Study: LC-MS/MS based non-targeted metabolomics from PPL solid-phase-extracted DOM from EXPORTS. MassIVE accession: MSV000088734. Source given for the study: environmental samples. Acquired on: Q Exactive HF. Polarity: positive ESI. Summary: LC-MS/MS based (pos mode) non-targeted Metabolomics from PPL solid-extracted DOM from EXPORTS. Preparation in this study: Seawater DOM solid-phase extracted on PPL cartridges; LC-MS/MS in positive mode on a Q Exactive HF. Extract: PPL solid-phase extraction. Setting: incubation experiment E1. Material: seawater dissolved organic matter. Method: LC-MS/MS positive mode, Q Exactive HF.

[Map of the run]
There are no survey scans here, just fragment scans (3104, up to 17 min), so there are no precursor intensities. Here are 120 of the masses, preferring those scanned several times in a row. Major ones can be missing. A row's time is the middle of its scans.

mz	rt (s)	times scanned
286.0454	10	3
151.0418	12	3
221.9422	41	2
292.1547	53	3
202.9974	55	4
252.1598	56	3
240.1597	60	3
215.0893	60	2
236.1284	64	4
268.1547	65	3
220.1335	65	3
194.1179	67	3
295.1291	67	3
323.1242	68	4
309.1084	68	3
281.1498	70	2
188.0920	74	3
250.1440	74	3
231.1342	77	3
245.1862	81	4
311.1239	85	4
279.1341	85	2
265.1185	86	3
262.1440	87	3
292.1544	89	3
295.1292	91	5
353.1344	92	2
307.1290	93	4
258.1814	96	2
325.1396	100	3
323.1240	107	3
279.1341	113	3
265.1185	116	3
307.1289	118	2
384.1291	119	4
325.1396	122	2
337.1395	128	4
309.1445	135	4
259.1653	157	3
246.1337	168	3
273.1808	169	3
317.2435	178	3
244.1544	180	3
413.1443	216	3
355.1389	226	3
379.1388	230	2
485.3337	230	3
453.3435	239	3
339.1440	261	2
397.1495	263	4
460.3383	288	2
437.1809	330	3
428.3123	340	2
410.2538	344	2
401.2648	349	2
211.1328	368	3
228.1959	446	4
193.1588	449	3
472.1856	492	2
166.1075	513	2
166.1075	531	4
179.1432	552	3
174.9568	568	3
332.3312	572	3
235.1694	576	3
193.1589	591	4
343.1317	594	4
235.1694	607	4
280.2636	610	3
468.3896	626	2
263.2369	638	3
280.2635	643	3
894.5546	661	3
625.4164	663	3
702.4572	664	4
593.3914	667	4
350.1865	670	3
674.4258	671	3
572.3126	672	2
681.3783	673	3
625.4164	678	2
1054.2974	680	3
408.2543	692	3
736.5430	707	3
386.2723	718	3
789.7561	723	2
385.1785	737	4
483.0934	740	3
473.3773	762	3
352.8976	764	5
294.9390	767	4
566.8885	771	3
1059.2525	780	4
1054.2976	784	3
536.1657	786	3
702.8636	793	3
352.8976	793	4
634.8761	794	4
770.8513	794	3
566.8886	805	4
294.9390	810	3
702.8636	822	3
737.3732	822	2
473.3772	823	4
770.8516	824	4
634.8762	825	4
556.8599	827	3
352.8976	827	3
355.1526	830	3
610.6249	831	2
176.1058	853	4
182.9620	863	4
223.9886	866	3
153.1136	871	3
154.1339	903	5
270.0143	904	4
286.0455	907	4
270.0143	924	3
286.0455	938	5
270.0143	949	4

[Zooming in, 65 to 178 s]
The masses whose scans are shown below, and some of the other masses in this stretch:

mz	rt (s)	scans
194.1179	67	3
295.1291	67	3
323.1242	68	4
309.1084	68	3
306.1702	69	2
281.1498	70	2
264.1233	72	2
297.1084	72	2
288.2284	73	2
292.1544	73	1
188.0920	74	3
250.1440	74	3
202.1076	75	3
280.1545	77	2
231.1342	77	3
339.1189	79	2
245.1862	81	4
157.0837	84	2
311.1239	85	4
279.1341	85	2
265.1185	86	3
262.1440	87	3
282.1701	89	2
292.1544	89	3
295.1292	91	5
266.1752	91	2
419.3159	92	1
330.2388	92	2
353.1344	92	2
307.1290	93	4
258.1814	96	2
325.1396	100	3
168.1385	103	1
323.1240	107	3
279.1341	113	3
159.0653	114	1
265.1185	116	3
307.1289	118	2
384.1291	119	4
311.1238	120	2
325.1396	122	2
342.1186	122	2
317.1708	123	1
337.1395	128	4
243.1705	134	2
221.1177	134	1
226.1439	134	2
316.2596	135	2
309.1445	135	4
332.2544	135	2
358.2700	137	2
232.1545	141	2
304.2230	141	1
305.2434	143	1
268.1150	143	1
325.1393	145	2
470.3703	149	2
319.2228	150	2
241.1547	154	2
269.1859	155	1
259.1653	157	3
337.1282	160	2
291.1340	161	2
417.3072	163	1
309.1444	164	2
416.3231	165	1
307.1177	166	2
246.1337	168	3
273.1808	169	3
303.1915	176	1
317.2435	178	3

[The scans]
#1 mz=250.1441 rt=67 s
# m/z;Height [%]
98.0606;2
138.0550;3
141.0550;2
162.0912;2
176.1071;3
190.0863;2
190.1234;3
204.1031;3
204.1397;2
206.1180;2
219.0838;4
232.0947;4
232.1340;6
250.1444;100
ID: Ion formula C14H20NO3+; adduct and structure open.
Assigned peaks: 98.0606 C5H8NO+; 138.0550 C7H8NO2+; 141.0550 C7H9O3+; 162.0912 C10H12NO+; 176.1071 C11H14NO+; 190.0863 C11H12NO2+; 190.1234 C12H16NO+; 204.1031 C12H14NO2+; 204.1397 C13H18NO+; 206.1180 C12H16NO2+; 232.1340 C14H18NO2+; 250.1444 C14H20NO3+ (precursor)

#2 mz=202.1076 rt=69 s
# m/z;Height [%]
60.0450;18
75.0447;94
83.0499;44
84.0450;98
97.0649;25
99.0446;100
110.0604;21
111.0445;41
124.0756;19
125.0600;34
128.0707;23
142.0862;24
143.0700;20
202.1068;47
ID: Ion formula C9H16NO4+; adduct and structure open.
Assigned peaks: 60.0450 C2H6NO+; 75.0447 C3H7O2+; 83.0499 C5H7O+; 84.0450 C4H6NO+; 97.0649 C6H9O+; 99.0446 C5H7O2+; 110.0604 C6H8NO+; 111.0445 C6H7O2+; 124.0756 C7H10NO+; 125.0600 C7H9O2+; 128.0707 C6H10NO2+; 142.0862 C7H12NO2+; 143.0700 C7H11O3+; 202.1068 C9H16NO4+ (precursor)

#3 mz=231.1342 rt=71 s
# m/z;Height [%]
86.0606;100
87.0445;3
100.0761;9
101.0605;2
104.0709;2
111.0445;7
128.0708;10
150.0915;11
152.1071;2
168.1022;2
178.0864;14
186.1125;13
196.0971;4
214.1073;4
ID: Ion formula C10H19N2O4+; adduct and structure open. Likely class: Carboxylic acids and derivatives.
Assigned peaks: 86.0606 C4H8NO+; 100.0761 C5H10NO+; 111.0445 C6H7O2+; 128.0708 C6H10NO2+; 150.0915 C9H12NO+; 178.0864 C10H12NO2+; 186.1125 C9H16NO3+; 214.1073 C10H16NO4+

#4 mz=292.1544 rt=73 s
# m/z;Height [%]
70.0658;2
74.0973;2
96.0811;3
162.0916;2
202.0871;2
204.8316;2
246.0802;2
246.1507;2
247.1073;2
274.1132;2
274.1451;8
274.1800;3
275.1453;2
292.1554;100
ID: Ion formula C16H22NO4+; adduct and structure open.
Assigned peaks: 70.0658 C4H8N+; 74.0973 C4H12N+; 96.0811 C6H10N+; 162.0916 C10H12NO+; 202.0871 C12H12NO2+; 274.1451 C16H20NO3+; 292.1554 C16H22NO4+ (precursor)

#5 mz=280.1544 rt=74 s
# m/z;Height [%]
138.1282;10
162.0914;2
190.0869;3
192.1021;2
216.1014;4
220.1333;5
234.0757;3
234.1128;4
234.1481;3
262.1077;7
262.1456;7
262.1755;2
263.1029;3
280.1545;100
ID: Ion formula C15H22NO4+; adduct and structure open.
Assigned peaks: 138.1282 C9H16N+; 162.0914 C10H12NO+; 190.0869 C11H12NO2+; 192.1021 C11H14NO2+; 220.1333 C13H18NO2+; 234.1128 C13H16NO3+; 280.1545 C15H22NO4+ (precursor)

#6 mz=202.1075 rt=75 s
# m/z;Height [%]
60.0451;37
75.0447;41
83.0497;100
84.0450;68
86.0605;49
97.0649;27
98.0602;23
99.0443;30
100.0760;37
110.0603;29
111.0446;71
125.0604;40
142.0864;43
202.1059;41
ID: Ion formula C9H16NO4+; adduct and structure open.
Assigned peaks: 60.0451 C2H6NO+; 75.0447 C3H7O2+; 83.0497 C5H7O+; 84.0450 C4H6NO+; 86.0605 C4H8NO+; 97.0649 C6H9O+; 98.0602 C5H8NO+; 99.0443 C5H7O2+; 100.0760 C5H10NO+; 110.0603 C6H8NO+; 111.0446 C6H7O2+; 125.0604 C7H9O2+; 142.0864 C7H12NO2+; 202.1059 C9H16NO4+ (precursor)

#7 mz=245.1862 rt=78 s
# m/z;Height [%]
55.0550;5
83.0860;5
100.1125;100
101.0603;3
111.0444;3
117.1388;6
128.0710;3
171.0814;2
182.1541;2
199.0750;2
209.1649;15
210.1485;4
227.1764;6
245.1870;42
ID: Likely formula C12H24N2O3 ([M+H]+, ion C12H25N2O3+).
Assigned peaks: 55.0550 C4H7+; 83.0860 C6H11+; 100.1125 C6H14N+; 117.1388 C6H17N2+; 209.1649 C12H21N2O+; 227.1764 C12H23N2O2+; 245.1870 C12H25N2O3+ (precursor)
Possible structures for C12H24N2O3 [M+H]+ (probability): 6-(6-aminohexylamino)-6-oxohexanoic acid, NCCCCCCNC(=O)CCCCC(=O)O (in silico): 22%; not listed: 78%

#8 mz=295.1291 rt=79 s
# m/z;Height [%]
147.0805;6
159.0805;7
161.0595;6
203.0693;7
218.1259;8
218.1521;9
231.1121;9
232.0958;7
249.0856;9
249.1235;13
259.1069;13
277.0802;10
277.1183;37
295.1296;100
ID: Ion formula C14H19N2O5+; adduct and structure open.
Assigned peaks: 147.0805 C10H11O+; 159.0805 C11H11O+; 161.0595 C10H9O2+; 249.1235 C13H17N2O3+; 277.1183 C14H17N2O4+; 295.1296 C14H19N2O5+ (precursor)

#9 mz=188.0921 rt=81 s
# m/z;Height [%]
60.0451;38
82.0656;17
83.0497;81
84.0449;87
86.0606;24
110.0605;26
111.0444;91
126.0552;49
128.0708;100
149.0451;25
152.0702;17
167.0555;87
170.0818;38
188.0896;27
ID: Ion formula C8H14NO4+; adduct and structure open.
Assigned peaks: 60.0451 C2H6NO+; 82.0656 C5H8N+; 83.0497 C5H7O+; 84.0449 C4H6NO+; 86.0606 C4H8NO+; 110.0605 C6H8NO+; 111.0444 C6H7O2+; 126.0552 C6H8NO2+; 128.0708 C6H10NO2+; 152.0702 C8H10NO2+; 170.0818 C8H12NO3+

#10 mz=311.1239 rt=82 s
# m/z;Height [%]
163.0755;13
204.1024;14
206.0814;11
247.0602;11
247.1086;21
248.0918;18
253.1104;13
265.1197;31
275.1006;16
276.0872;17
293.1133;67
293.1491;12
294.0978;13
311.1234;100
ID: Likely formula C14H18N2O6 ([M+H]+, ion C14H19N2O6+).
Assigned peaks: 163.0755 C10H11O2+; 204.1024 C12H14NO2+; 206.0814 C11H12NO3+; 247.0602 C13H11O5+; 247.1086 C13H15N2O3+; 248.0918 C13H14NO4+; 265.1197 C13H17N2O4+; 276.0872 C14H14NO5+; 293.1133 C14H17N2O5+; 294.0978 C14H16NO6+; 311.1234 C14H19N2O6+ (precursor)
Possible structures for C14H18N2O6 [M+H]+ (probability): NC(=O)CCC(NC(Cc1ccc(O)cc1)C(=O)O)C(=O)O: 33%; Glutamyltyrosine, NC(CCC(=O)NC(Cc1ccc(O)cc1)C(=O)O)C(=O)O: 5%; NC(Cc1ccc(O)cc1C(=O)C(N)CCC(=O)O)C(=O)O: 4%; not listed: 58%

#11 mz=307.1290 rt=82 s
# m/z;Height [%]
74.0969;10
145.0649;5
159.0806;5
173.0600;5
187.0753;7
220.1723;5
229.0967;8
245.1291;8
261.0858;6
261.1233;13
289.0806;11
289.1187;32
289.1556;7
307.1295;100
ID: Ion formula C15H19N2O5+; adduct and structure open.
Assigned peaks: 74.0969 C4H12N+; 145.0649 C10H9O+; 159.0806 C11H11O+; 173.0600 C11H9O2+; 187.0753 C12H11O2+; 245.1291 C14H17N2O2+; 261.1233 C14H17N2O3+; 289.1187 C15H17N2O4+; 307.1295 C15H19N2O5+ (precursor)

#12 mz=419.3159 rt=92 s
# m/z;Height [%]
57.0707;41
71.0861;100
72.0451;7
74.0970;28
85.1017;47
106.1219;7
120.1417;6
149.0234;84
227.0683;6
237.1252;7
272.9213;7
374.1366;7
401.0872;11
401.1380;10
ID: Likely formula C26H42O4 ([M+H]+, ion C26H43O4+).
Assigned peaks: 57.0707 C4H9+; 71.0861 C5H11+; 85.1017 C6H13+; 149.0234 C8H5O3+

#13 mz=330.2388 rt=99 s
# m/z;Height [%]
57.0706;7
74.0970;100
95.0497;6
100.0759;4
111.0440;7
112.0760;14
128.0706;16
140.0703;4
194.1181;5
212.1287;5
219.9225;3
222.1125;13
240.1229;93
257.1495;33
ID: Ion formula C16H32N3O4+; adduct and structure open. This scan alone may not settle the call.
Assigned peaks: 57.0706 C4H9+; 74.0970 C4H12N+; 95.0497 C6H7O+; 100.0759 C5H10NO+; 111.0440 C6H7O2+; 112.0760 C6H10NO+; 128.0706 C6H10NO2+; 212.1287 C11H18NO3+; 257.1495 C12H21N2O4+

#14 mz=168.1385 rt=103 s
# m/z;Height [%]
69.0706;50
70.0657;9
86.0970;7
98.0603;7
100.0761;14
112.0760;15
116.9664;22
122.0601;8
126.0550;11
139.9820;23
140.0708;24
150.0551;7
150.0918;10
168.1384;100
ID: Ion formula C10H18NO+; adduct and structure open.

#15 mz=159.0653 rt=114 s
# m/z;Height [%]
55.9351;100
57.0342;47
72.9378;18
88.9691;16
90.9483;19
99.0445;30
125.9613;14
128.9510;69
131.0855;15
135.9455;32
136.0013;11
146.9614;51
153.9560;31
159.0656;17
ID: Tentative composition C7H11O4+. Some main peaks are unassigned, so the spectrum may be mixed.

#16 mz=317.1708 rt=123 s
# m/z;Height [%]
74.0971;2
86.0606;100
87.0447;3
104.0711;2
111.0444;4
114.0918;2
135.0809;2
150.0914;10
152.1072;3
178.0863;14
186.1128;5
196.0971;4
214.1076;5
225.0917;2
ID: Tentatively 4-{5-[(3-carboxypropyl)carbamoyl]pentanamido}butanoic acid, O=C(O)CCCNC(=O)CCCCC(=O)NCCCC(=O)O (C14H24N2O6, [M+H]+).
Assigned peaks: 86.0606 C4H8NO+; 150.0914 C9H12NO+; 186.1128 C9H16NO3+; 196.0971 C10H14NO3+; 214.1076 C10H16NO4+
Possible structures for C14H24N2O6 [M+H]+ (probability): 4-{5-[(3-carboxypropyl)carbamoyl]pentanamido}butanoic acid, O=C(O)CCCNC(=O)CCCCC(=O)NCCCC(=O)O: 57%; not listed: 43%

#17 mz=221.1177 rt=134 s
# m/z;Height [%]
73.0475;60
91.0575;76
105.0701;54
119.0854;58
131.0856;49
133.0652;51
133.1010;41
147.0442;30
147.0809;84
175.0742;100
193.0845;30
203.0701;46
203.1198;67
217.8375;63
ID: Ion formula C13H17O3+; adduct and structure open.
Assigned peaks: 105.0701 C8H9+; 119.0854 C9H11+; 131.0856 C10H11+; 133.0652 C9H9O+; 133.1010 C10H13+; 147.0442 C9H7O2+; 147.0809 C10H11O+
Possible structures for C13H16O3 [M+H]+ (probability): Ethyl 2-benzylacetoacetate, CCOC(=O)C(Cc1ccccc1)C(C)=O: 19%; Ethyl methyl-p-tolylglycidate, CCOC(=O)C1OC1(C)c1ccc(C)cc1: 6%; not listed: 75%

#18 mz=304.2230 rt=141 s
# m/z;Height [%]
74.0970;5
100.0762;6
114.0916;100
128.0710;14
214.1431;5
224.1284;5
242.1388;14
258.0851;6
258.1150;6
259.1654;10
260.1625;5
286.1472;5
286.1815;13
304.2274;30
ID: Tentative composition C14H30N3O4+. Another ion of the same compound would help confirm this.
Assigned peaks: 74.0970 C4H12N+; 100.0762 C5H10NO+; 114.0916 C6H12NO+; 128.0710 C6H10NO2+; 259.1654 C12H23N2O4+; 304.2274 C14H30N3O4+ (precursor)

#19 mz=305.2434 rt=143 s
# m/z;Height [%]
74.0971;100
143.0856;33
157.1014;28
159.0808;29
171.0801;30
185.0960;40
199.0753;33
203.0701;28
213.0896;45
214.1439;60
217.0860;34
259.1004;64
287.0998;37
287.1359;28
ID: Tentative composition C15H33N2O4+. This scan alone may not settle the call.

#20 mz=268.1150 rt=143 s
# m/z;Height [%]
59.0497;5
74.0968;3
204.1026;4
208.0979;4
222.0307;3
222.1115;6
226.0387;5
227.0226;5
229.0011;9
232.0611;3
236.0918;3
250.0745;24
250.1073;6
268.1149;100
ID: Tentative composition C11H19NNaO5+. This scan alone may not settle the call.

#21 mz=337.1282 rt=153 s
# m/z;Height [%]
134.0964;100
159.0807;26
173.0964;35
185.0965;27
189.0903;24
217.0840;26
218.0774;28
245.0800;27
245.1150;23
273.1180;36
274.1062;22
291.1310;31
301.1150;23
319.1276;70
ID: By mass alone: 134.0964 C9H12N+.

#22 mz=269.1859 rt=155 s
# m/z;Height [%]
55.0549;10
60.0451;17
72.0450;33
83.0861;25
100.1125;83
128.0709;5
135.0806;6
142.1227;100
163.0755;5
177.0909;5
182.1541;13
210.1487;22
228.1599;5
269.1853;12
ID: Tentative composition C14H25N2O3+.
Assigned peaks: 55.0549 C4H7+; 60.0451 C2H6NO+; 72.0450 C3H6NO+; 83.0861 C6H11+; 100.1125 C6H14N+; 128.0709 C6H10NO2+; 135.0806 C9H11O+; 142.1227 C8H16NO+; 177.0909 C11H13O2+; 182.1541 C11H20NO+; 210.1487 C12H20NO2+; 228.1599 C12H22NO3+; 269.1853 C14H25N2O3+ (precursor)

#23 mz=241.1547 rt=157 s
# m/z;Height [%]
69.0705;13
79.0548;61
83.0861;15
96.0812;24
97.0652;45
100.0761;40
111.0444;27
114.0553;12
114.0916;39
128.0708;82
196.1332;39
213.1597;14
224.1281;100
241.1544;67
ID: Likely formula C12H20N2O3 ([M+H]+, ion C12H21N2O3+). This scan alone may not settle the call.
Assigned peaks: 69.0705 C5H9+; 79.0548 C6H7+; 83.0861 C6H11+; 96.0812 C6H10N+; 97.0652 C6H9O+; 100.0761 C5H10NO+; 111.0444 C6H7O2+; 114.0553 C5H8NO2+; 114.0916 C6H12NO+; 128.0708 C6H10NO2+; 196.1332 C11H18NO2+; 213.1597 C11H21N2O2+; 224.1281 C12H18NO3+; 241.1544 C12H21N2O3+ (precursor)

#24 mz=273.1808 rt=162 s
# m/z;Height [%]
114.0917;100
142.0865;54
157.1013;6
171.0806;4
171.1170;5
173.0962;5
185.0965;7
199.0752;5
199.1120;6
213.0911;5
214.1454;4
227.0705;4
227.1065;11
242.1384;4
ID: Likely formula C13H24N2O4 ([M+H]+, ion C13H25N2O4+). This scan alone may not settle the call.
Assigned peaks: 114.0917 C6H12NO+; 142.0865 C7H12NO2+; 157.1013 C12H13+; 173.0962 C12H13O+

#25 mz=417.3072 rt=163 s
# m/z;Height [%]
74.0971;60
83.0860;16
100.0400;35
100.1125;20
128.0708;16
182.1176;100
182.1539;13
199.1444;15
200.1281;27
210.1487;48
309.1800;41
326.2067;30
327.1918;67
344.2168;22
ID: By mass alone: 128.0708 C6H10NO2+, 100.1125 C6H14N+, 100.0400 C4H6NO2+, 83.0860 C6H11+, 74.0971 C4H12N+. Tentative formulas, best first: C20H41N4O5+, score 0.12.

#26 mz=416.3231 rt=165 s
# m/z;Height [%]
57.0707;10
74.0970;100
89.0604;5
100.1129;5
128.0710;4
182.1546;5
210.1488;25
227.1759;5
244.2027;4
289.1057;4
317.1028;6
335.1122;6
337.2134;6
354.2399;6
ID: By mass alone: 89.0604 C4H9O2+, 74.0970 C4H12N+.

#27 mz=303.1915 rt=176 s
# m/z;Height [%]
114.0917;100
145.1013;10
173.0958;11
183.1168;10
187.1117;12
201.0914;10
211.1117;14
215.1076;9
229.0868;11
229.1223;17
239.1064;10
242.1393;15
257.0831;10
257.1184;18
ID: Tentative composition C14H27N2O5+. Another ion of the same compound would help confirm this.
Assigned peaks: 114.0917 C6H12NO+; 145.1013 C11H13+; 173.0958 C12H13O+; 187.1117 C13H15O+; 242.1393 C12H20NO4+

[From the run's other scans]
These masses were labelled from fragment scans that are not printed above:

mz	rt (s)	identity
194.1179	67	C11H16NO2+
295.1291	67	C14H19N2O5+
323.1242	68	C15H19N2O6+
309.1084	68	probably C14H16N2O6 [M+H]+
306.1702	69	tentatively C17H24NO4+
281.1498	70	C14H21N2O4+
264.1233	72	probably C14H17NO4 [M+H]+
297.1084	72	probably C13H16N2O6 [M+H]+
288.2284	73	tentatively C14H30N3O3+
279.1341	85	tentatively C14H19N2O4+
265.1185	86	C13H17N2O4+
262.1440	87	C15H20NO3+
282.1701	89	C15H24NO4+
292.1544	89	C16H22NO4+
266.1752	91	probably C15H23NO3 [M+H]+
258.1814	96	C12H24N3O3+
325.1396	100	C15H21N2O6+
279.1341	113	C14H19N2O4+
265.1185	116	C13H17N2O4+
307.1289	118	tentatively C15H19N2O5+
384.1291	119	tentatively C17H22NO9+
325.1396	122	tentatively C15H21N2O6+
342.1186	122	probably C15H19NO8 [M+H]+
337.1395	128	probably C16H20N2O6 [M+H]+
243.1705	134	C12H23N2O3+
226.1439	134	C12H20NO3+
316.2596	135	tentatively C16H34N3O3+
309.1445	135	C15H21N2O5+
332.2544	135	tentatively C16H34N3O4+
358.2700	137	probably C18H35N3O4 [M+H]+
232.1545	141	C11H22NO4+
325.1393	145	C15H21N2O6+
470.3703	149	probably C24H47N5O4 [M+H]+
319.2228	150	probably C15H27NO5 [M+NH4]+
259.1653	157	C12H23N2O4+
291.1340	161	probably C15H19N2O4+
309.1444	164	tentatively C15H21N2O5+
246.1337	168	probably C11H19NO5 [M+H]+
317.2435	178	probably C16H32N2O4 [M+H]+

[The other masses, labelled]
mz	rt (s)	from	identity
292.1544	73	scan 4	C16H22NO4+
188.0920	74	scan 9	C8H14NO4+
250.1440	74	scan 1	C14H20NO3+
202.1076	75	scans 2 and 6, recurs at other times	C9H16NO4+ (perhaps background, or a peak's tail)
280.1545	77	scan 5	C15H22NO4+
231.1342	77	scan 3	C10H19N2O4+
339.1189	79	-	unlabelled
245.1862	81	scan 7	probably C12H24N2O3 [M+H]+
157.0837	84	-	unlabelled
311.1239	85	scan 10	probably C14H18N2O6 [M+H]+
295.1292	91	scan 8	C14H19N2O5+
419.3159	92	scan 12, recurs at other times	probably C26H42O4 [M+H]+ (perhaps background, or a peak's tail)
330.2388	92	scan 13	probably C16H32N3O4+
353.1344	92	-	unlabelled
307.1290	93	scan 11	C15H19N2O5+
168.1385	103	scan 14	probably C10H18NO+
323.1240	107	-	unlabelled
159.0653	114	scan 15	tentatively C7H11O4+ (the spectrum may be mixed)
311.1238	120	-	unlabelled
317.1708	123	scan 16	tentatively 4-{5-[(3-carboxypropyl)carbamoyl]pentanamido}butanoic acid, C14H24N2O6 [M+H]+
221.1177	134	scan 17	C13H17O3+
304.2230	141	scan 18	tentatively C14H30N3O4+
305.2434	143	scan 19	tentatively C15H33N2O4+
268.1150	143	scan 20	tentatively C11H19NNaO5+
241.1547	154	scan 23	probably C12H20N2O3 [M+H]+
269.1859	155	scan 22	tentatively C14H25N2O3+
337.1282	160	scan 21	unlabelled
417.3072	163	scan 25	unlabelled
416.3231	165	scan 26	unlabelled
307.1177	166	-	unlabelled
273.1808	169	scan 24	probably C13H24N2O4 [M+H]+
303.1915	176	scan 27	tentatively C14H27N2O5+